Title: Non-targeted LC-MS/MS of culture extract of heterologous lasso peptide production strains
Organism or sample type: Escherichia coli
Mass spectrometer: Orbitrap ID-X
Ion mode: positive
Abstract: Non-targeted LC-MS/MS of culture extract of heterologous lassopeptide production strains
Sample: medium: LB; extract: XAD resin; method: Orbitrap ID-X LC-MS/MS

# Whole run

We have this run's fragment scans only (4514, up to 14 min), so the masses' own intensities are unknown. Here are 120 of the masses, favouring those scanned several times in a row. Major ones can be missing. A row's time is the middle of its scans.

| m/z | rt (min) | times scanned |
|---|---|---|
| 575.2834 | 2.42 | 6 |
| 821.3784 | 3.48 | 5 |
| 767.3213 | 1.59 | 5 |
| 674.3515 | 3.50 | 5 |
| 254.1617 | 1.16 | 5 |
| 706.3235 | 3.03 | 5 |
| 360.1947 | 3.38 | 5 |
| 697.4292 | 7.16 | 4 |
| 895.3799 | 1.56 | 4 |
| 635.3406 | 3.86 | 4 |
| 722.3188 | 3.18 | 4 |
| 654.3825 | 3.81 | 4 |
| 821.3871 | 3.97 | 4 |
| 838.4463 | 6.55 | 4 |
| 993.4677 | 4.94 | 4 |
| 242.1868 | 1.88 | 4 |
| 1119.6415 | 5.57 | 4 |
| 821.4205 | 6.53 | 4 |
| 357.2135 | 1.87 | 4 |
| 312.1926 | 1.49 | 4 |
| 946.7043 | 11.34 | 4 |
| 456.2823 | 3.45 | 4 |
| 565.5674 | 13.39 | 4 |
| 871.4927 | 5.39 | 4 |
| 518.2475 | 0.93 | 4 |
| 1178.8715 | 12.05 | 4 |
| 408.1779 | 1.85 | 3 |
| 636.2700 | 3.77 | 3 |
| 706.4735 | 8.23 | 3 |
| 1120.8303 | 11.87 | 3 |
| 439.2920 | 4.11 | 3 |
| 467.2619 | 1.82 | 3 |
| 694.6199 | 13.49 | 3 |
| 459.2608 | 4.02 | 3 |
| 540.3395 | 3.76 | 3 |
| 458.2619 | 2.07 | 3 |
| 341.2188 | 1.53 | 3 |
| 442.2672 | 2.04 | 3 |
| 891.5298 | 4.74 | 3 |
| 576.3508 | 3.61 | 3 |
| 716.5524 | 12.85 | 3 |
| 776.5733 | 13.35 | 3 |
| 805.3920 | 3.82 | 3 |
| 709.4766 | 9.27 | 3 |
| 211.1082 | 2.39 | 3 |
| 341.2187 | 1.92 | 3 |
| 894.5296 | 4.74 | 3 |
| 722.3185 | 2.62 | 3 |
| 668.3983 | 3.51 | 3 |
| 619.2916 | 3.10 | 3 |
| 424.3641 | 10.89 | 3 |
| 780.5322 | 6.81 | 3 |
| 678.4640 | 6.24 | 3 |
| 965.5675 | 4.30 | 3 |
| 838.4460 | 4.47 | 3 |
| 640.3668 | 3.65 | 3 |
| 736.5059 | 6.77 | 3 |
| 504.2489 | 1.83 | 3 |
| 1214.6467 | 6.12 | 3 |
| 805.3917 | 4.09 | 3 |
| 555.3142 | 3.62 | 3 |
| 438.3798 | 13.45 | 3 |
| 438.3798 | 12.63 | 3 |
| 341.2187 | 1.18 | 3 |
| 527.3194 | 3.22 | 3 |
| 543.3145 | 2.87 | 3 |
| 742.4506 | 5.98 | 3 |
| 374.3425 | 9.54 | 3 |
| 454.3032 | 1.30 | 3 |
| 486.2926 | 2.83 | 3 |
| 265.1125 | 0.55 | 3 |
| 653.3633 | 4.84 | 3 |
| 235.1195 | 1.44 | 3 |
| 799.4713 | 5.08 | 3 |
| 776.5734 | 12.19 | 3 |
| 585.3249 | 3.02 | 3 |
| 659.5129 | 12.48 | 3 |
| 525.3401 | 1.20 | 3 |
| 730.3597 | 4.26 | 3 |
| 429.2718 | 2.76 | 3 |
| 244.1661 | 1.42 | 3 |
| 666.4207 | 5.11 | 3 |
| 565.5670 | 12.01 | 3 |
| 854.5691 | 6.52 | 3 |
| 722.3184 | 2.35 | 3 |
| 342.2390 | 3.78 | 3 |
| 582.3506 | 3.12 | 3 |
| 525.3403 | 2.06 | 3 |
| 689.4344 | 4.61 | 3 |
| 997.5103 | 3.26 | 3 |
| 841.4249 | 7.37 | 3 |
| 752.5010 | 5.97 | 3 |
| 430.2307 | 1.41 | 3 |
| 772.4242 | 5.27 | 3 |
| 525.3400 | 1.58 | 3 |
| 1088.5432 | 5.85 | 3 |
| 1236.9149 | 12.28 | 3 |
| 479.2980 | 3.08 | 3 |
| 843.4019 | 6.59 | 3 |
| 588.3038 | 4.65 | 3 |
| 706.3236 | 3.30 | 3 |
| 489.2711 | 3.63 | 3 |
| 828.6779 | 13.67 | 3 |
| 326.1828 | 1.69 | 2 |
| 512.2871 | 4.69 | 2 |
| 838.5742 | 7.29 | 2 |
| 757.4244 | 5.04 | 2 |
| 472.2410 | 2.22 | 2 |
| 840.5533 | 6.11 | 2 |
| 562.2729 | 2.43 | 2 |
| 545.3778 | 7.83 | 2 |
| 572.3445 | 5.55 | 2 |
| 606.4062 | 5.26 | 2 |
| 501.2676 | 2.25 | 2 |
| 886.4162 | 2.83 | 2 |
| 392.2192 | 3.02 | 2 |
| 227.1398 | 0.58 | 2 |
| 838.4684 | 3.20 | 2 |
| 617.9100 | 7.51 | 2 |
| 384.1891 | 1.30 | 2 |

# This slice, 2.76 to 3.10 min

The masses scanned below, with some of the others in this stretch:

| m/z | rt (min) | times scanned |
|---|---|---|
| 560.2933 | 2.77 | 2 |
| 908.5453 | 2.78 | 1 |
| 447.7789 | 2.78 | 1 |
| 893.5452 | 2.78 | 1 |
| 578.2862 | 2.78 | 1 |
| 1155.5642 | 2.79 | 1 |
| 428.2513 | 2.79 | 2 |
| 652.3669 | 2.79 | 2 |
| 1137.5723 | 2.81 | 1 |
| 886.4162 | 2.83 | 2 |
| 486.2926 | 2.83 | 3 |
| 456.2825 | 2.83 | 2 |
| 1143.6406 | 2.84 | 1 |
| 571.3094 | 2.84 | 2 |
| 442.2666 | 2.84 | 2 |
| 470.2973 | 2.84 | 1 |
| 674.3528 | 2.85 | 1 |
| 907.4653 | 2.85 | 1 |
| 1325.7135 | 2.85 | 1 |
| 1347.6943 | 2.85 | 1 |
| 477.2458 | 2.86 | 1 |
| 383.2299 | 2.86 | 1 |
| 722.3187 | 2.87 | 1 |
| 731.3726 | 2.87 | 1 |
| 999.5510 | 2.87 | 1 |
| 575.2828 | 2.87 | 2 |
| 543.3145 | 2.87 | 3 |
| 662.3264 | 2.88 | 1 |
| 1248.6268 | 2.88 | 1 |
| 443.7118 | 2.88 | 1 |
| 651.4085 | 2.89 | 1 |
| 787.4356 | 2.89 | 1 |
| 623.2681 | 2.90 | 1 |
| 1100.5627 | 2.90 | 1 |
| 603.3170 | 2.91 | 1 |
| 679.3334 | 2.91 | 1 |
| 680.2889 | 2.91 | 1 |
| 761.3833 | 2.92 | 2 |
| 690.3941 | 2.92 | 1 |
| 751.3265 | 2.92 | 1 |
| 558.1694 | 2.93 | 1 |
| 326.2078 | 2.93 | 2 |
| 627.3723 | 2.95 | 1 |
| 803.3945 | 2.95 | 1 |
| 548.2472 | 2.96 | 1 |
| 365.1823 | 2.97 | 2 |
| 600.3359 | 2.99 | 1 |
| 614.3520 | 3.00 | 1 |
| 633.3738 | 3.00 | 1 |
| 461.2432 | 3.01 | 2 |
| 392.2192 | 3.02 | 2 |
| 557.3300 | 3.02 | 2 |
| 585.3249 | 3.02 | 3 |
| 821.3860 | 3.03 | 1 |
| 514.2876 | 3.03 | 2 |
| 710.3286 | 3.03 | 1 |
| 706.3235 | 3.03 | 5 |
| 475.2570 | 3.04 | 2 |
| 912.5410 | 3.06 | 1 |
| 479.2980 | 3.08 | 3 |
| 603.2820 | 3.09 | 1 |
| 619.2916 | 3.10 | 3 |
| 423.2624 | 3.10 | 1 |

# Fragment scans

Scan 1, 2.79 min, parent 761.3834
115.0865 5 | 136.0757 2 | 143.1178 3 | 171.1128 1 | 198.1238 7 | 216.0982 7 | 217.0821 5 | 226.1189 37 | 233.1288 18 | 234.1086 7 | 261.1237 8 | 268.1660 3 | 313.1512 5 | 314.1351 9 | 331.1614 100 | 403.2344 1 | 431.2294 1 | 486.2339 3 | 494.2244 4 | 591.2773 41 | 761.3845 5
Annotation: Ion C35H53N8O11+, likely [M+H]+ of C35H52N8O11; structure open.

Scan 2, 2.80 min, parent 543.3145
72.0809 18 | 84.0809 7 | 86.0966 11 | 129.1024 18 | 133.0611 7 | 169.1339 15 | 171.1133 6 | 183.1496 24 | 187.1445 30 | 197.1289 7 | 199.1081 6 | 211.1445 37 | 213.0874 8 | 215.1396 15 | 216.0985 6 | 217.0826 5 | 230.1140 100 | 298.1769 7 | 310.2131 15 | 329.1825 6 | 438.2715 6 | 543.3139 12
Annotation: Ion C24H43N6O8+, likely [M+H]+ of C24H42N6O8; structure open.

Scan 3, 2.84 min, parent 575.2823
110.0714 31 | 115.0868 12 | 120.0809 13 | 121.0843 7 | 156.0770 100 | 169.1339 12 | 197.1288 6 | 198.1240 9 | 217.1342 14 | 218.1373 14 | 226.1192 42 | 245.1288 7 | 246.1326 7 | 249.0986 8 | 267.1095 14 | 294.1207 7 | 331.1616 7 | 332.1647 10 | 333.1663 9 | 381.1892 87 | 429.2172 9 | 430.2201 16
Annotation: [M+H]+ of C27H38N6O8; probably NC(=O)CCC(NC(=O)C1CCCN1C(=O)C1CCCN1C(=O)C(N)Cc1ccccc1)C(=O)NC(CO)C(=O)O or a near isomer. Likely class: Polypeptides. This scan alone may not settle the call.

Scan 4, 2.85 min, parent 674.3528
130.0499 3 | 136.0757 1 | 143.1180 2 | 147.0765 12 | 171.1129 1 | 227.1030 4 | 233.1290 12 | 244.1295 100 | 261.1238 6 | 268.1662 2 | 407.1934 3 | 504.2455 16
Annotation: [M+H]+ of C32H47N7O9; a weak lead is CC(N)C(=O)NC(C(=O)N1CCCC1C(=O)NC(Cc1ccc(O)cc1)C(=O)N1CCCC1C(=O)NC(CCC(N)=O)C(=O)O)C(C)C or something close to it.

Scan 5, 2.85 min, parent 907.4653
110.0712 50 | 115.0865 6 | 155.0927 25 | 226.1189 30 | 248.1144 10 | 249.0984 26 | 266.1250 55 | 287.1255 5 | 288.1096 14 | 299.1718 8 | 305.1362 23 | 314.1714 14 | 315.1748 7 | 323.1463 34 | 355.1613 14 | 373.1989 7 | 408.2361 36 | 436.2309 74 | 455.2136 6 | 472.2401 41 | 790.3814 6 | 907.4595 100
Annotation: Ion C39H63N12O13+, likely [M+H]+ of C39H62N12O13; structure open. Likely class: Polypeptides.
Candidates for C39H62N12O13 [M+H]+, with the chance of each:
  0.11 CC(C)CC(NC(=O)CNC(=O)C(CCC(N)=O)NC(=O)C(N)Cc1cnc[nH]1)C(=O)N1CCCC1C(=O)NC(CCC(N)=O)C(=O)NC(CCC(=O)O)C(=O)NC(C(=O)O)C(C)C
  0.89 not listed

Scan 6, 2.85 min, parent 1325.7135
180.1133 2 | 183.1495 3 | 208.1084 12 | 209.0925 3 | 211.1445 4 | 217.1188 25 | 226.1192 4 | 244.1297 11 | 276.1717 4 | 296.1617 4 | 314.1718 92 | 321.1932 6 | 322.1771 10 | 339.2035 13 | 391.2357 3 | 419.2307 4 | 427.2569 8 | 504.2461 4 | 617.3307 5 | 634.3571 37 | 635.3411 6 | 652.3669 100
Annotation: Ion C60H98N14NaO18+, likely [2M+Na]+ of C30H49N7O9; structure open. Likely class: Polypeptides. Another ion of the same compound would help confirm this.

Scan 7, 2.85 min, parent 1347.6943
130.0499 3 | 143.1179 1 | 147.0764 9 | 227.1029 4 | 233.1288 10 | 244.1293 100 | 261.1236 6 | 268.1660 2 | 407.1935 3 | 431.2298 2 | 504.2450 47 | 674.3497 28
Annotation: Elutes with scan 4, and together they fit one molecule, C32H47N7O9, as [M+H]+ there and [2M+H]+ here. The ion is then C64H95N14O18+.

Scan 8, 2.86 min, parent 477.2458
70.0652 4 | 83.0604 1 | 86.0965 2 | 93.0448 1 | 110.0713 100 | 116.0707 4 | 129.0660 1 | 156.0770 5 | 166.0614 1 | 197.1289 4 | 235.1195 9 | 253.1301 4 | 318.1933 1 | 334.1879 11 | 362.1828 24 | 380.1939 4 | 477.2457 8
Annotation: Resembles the [M+H]+ spectrum of Pglu-his-pro (O=C1CCC(C(=O)NC(Cc2cnc[nH]2)C(=O)N2CCCC2C(=O)O)N1, m/z 364.1615); the precursor differs by +C6H11NO. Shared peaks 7, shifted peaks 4. Ion C22H33N6O6+, neutral C22H32N6O6. The formula is firmer than the structure.

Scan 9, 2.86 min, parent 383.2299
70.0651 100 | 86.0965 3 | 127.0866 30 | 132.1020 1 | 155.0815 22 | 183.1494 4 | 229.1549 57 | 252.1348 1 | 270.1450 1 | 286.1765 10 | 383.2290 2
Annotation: Ion C18H31N4O5+, likely [M+H]+ of C18H30N4O5; structure open. Likely class: Polypeptides.
Candidates for C18H30N4O5 [M+H]+, with the chance of each:
  0.10 CC(C)CC(NC(=O)C1CCCN1C(=O)C1CCCN1C(=O)CN)C(=O)O (in silico)
  0.06 CCC(C)C(NC(=O)C1CCCN1C(=O)C1CCCN1C(=O)CN)C(=O)O (in silico)
  0.84 not listed

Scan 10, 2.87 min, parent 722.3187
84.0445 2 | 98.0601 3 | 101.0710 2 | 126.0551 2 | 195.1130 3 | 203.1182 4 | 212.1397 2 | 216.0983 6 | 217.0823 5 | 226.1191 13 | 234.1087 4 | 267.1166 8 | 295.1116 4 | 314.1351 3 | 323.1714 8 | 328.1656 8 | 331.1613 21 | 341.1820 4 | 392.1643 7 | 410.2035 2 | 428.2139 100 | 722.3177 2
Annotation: Best ion formula, uncertain: C32H48N7O10S+.
Candidates for C32H47N7O10S [M+H]+, with the chance of each:
  0.10 CS(=O)CCC(N)C(=O)NC(Cc1ccccc1)C(=O)N1CCCC1C(=O)N1CCCC1C(=O)NC(CCC(N)=O)C(=O)NC(CO)C(=O)O (in silico)
  0.90 not listed

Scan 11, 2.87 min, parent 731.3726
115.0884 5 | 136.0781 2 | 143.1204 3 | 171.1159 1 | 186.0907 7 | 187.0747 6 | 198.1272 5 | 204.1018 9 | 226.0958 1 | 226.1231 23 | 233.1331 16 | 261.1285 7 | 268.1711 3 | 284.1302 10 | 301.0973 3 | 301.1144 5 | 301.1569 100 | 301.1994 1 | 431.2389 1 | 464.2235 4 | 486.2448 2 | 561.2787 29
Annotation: Best ion formula, uncertain: C32H52N8NaO10+. Another ion of the same compound would help confirm this.

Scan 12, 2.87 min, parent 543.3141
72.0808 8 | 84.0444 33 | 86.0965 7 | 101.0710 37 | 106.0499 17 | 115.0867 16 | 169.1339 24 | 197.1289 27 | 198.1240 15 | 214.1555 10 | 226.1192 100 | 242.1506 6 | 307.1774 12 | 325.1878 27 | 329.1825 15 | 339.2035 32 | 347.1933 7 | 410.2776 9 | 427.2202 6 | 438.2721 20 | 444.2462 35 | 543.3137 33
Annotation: Ion C24H43N6O8+, likely [M+H]+ of C24H42N6O8; structure open. Likely class: Polypeptides.

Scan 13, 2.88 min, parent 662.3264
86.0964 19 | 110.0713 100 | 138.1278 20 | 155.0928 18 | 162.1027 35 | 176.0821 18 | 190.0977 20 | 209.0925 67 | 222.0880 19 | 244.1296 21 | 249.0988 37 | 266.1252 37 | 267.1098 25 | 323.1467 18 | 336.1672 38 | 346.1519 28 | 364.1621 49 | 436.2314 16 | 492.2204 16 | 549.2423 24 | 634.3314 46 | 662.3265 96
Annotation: Mass differences fit CO to 634.3314. Fragments: 634.3314 C28H44N9O8+, 209.0925 C10H13N2O3+, 110.0713 C5H8N3+. Ion C29H44N9O9+, likely [M+H]+ of C29H43N9O9; structure open.

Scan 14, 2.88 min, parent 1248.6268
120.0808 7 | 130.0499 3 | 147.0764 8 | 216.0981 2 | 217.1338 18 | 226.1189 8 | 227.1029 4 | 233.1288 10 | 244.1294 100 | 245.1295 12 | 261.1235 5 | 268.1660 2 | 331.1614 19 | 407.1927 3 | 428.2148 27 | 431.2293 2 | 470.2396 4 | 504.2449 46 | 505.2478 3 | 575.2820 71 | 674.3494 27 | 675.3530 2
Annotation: By mass alone: 147.0764 C5H11N2O3+, 120.0808 C8H10N+. No confident formula. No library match.

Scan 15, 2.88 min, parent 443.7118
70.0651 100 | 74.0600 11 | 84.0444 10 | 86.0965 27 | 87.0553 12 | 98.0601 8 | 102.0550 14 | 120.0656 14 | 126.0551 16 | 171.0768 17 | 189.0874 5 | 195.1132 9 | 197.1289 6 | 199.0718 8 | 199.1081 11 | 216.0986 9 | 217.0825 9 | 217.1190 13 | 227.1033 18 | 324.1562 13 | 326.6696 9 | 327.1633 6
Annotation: By mass alone: 171.0768 C7H11N2O3+, 126.0551 C6H8NO2+, 102.0550 C4H8NO2+, 86.0965 C5H12N+, 70.0651 C4H8N+. Often a marker: 86.0965 (leucine or isoleucine immonium), 70.0651 (proline immonium); isomers are possible. No confident formula. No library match.

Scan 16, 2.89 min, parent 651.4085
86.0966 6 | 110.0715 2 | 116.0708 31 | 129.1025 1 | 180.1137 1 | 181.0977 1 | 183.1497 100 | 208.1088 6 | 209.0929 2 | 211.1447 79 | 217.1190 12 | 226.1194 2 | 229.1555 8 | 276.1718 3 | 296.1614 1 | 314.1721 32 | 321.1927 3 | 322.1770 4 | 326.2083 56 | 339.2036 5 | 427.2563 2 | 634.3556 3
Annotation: Best ion formula, uncertain: C32H55N6O8+. Another ion of the same compound would help confirm this.

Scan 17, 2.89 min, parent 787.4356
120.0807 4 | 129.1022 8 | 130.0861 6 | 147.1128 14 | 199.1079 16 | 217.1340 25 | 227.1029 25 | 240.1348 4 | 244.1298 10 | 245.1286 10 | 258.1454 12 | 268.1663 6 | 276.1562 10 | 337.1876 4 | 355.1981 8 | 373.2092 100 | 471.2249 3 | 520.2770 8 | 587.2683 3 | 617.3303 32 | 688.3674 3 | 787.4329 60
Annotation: Ion C36H60N8NaO10+, likely [2M+Na]+ of C18H30N4O5; structure open. Likely class: Polypeptides. Another ion of the same compound would help confirm this.

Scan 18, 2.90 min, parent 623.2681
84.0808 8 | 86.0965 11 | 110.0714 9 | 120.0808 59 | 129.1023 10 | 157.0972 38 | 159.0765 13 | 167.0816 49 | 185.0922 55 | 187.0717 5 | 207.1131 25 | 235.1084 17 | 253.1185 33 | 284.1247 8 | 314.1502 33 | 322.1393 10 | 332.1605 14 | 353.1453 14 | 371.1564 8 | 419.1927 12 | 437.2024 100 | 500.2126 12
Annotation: Peaks explained: 314.1502 C17H20N3O3+, 253.1185 C12H17N2O4+, 185.0922 C8H13N2O3+, 167.0816 C8H11N2O2+, 157.0972 C7H13N2O2+, 120.0808 C8H10N+. Ion C27H39N6O11+, likely [M+H]+ of C27H38N6O11; structure open. Likely class: Polypeptides.

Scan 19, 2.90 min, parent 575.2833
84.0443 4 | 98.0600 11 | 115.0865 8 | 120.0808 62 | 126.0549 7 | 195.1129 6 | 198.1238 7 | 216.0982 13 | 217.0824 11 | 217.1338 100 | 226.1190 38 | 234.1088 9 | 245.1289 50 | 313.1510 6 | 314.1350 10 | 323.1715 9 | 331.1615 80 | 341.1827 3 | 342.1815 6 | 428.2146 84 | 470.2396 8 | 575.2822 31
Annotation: Fragment formulas: 428.2146 C18H30N5O7+, 331.1615 C13H23N4O6+, 217.1338 C13H17N2O+, 120.0808 C8H10N+. [M+H]+ of C27H38N6O8; probably NC(=O)CCC(NC(=O)C1CCCN1C(=O)C1CCCN1C(=O)C(N)Cc1ccccc1)C(=O)NC(CO)C(=O)O or a near isomer. Likely class: Polypeptides.

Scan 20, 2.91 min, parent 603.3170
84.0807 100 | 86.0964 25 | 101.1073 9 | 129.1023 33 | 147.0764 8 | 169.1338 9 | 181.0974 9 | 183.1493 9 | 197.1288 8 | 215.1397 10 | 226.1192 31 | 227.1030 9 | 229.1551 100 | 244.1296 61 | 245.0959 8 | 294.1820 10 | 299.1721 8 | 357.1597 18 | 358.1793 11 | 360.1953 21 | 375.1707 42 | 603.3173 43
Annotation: By mass alone: 169.1338 C9H17N2O+, 129.1023 C6H13N2O+, 101.1073 C5H13N2+, 86.0964 C5H12N+, 84.0807 C5H10N+. Often a marker: 86.0964 (leucine or isoleucine immonium), 84.0807 (lysine or pipecolate immonium); isomers are possible. No confident formula. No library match.

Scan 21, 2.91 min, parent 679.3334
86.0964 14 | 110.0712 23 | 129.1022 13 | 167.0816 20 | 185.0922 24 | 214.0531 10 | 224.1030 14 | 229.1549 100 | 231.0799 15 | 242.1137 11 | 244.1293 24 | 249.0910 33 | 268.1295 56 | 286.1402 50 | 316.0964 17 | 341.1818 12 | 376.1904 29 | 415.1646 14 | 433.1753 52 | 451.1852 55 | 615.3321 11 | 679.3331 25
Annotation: By mass alone: 167.0816 C8H11N2O2+, 129.1022 C6H13N2O+, 110.0712 C5H8N3+, 86.0964 C5H12N+. Often a marker: 110.0712 (histidine immonium); isomers are possible. No confident formula. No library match.

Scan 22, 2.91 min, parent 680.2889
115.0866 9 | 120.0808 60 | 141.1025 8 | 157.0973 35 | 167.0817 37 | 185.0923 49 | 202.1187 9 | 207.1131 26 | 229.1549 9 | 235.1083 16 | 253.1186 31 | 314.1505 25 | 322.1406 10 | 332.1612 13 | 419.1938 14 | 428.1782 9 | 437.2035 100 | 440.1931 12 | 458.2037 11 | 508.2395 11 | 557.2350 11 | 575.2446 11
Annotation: By mass alone: 167.0817 C8H11N2O2+, 157.0973 C7H13N2O2+, 141.1025 C7H13N2O+, 120.0808 C8H10N+, 115.0866 C5H11N2O+. Often a marker: 120.0808 (phenylalanine immonium); isomers are possible. Ranked ion formulas (unconfirmed): C28H46N3O16+ 0.14. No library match.

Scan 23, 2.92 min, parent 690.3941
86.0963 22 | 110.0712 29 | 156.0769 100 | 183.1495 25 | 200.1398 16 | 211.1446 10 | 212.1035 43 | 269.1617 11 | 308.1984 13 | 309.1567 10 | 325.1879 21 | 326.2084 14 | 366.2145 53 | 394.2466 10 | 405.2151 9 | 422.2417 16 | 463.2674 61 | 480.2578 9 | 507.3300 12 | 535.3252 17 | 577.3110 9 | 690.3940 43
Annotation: Ion C32H52N9O8+, likely [M+H]+ of C32H51N9O8; structure open. Likely class: Polypeptides.

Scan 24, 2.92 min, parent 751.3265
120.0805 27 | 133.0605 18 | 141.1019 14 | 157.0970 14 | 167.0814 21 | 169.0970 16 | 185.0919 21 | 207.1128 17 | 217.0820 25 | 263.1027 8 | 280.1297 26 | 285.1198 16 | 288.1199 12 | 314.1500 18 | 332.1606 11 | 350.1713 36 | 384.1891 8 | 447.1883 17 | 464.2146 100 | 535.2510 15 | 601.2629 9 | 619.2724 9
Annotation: By mass alone: 120.0805 C8H10N+. Often a marker: 120.0805 (phenylalanine immonium); isomers are possible. Ranked ion formulas (unconfirmed): C31H51N4O17+ 0.41. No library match.

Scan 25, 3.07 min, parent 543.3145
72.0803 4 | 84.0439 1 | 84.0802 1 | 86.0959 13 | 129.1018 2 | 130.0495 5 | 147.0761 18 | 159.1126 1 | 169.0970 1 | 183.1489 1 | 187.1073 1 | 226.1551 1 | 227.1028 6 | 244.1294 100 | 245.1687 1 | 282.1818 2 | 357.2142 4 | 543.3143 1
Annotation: Assigned product ions: 244.1294 C10H18N3O4+, 227.1028 C10H15N2O4+, 147.0761 C5H11N2O3+, 86.0959 C5H12N+. [M+H]+ of C24H42N6O8; a weak lead is CCC(C)C(NC(=O)C(CO)NC(=O)C(N)C(C)C)C(=O)N1CCCC1C(=O)NC(CCC(N)=O)C(=O)O or something close to it.

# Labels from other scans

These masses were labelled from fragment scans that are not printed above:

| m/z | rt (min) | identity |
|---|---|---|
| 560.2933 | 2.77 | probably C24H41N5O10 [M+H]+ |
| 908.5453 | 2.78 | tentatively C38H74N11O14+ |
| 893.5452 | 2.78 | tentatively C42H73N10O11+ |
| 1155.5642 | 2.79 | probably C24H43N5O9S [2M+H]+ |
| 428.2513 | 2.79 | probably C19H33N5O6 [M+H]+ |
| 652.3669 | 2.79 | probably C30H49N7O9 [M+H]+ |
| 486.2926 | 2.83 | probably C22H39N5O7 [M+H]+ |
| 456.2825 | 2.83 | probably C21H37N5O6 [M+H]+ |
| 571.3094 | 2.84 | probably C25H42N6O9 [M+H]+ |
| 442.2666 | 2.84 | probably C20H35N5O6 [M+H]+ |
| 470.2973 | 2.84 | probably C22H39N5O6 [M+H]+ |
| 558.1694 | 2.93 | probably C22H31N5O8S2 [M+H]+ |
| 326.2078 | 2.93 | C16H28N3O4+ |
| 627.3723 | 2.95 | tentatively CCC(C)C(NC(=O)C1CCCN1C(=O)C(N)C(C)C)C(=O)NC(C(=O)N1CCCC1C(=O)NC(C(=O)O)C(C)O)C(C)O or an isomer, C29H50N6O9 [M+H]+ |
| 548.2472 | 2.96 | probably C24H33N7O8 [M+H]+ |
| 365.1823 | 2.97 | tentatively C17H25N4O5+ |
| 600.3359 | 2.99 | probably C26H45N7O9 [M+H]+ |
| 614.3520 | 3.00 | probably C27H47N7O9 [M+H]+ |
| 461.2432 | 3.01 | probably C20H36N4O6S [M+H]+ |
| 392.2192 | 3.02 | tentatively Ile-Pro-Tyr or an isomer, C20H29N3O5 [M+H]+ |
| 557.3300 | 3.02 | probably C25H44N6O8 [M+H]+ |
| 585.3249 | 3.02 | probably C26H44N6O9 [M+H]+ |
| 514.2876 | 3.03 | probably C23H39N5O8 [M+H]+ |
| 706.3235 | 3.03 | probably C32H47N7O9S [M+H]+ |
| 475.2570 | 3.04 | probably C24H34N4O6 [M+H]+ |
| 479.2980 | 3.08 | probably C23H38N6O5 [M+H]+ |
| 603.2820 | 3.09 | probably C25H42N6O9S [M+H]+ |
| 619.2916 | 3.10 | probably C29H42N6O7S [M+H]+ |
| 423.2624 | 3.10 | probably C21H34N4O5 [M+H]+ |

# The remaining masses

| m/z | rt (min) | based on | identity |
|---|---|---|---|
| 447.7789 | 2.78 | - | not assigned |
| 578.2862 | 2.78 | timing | probably [M+H]+ of the molecule that gives 1155.5642 (C24H43N5O9S) |
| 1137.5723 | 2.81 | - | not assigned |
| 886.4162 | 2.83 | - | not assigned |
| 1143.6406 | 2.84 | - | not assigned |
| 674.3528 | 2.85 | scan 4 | tentatively CC(N)C(=O)NC(C(=O)N1CCCC1C(=O)NC(Cc1ccc(O)cc1)C(=O)N1CCCC1C(=O)NC(CCC(N)=O)C(=O)O)C(C)C or an isomer, C32H47N7O9 [M+H]+ |
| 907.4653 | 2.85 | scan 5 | probably C39H62N12O13 [M+H]+ |
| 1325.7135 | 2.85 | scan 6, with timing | probably [2M+Na]+ of the molecule that gives 652.3669 (C30H49N7O9) |
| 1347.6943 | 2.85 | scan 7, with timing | probably [2M+H]+ of the molecule that gives 674.3528 (C32H47N7O9) |
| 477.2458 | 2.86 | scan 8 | probably C22H32N6O6 [M+H]+ |
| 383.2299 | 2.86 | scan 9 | probably C18H30N4O5 [M+H]+ |
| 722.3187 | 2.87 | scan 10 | tentatively C32H48N7O10S+ |
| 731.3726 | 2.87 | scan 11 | tentatively C32H52N8NaO10+ |
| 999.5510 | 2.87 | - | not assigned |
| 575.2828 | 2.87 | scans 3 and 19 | likely NC(=O)CCC(NC(=O)C1CCCN1C(=O)C1CCCN1C(=O)C(N)Cc1ccccc1)C(=O)NC(CO)C(=O)O or an isomer, C27H38N6O8 [M+H]+ |
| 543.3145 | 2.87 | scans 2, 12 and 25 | tentatively CCC(C)C(NC(=O)C(CO)NC(=O)C(N)C(C)C)C(=O)N1CCCC1C(=O)NC(CCC(N)=O)C(=O)O or an isomer, C24H42N6O8 [M+H]+ |
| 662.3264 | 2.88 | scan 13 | probably C29H43N9O9 [M+H]+ |
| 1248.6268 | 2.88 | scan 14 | not assigned |
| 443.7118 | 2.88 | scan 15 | not assigned |
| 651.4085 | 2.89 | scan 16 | tentatively C32H55N6O8+ |
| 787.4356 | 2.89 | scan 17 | probably C18H30N4O5 [2M+Na]+ |
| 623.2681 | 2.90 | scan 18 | probably C27H38N6O11 [M+H]+ |
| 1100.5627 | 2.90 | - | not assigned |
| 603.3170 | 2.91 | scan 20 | not assigned |
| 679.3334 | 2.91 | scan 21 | not assigned |
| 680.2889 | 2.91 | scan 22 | not assigned |
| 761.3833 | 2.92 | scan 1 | probably C35H52N8O11 [M+H]+ |
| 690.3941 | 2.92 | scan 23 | probably C32H51N9O8 [M+H]+ |
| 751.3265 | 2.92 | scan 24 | not assigned |
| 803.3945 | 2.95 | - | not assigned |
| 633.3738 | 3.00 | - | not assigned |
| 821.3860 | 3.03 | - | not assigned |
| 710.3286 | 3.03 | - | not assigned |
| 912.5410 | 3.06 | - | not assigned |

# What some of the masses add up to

- At 2.79 min, 2 masses probably come from one molecule, C24H43N5O9S: 1155.5642 [2M+H]+ and 578.2862 [M+H]+.
- At 2.79 min, 2 masses probably come from one molecule, C30H49N7O9: 652.3669 [M+H]+ and 1325.7135 [2M+Na]+.
- At 2.85 min, 2 masses probably come from one molecule, tentatively CC(N)C(=O)NC(C(=O)N1CCCC1C(=O)NC(Cc1ccc(O)cc1)C(=O)N1CCCC1C(=O)NC(CCC(N)=O)C(=O)O)C(C)C or an isomer (C32H47N7O9): 674.3528 [M+H]+ and 1347.6943 [2M+H]+.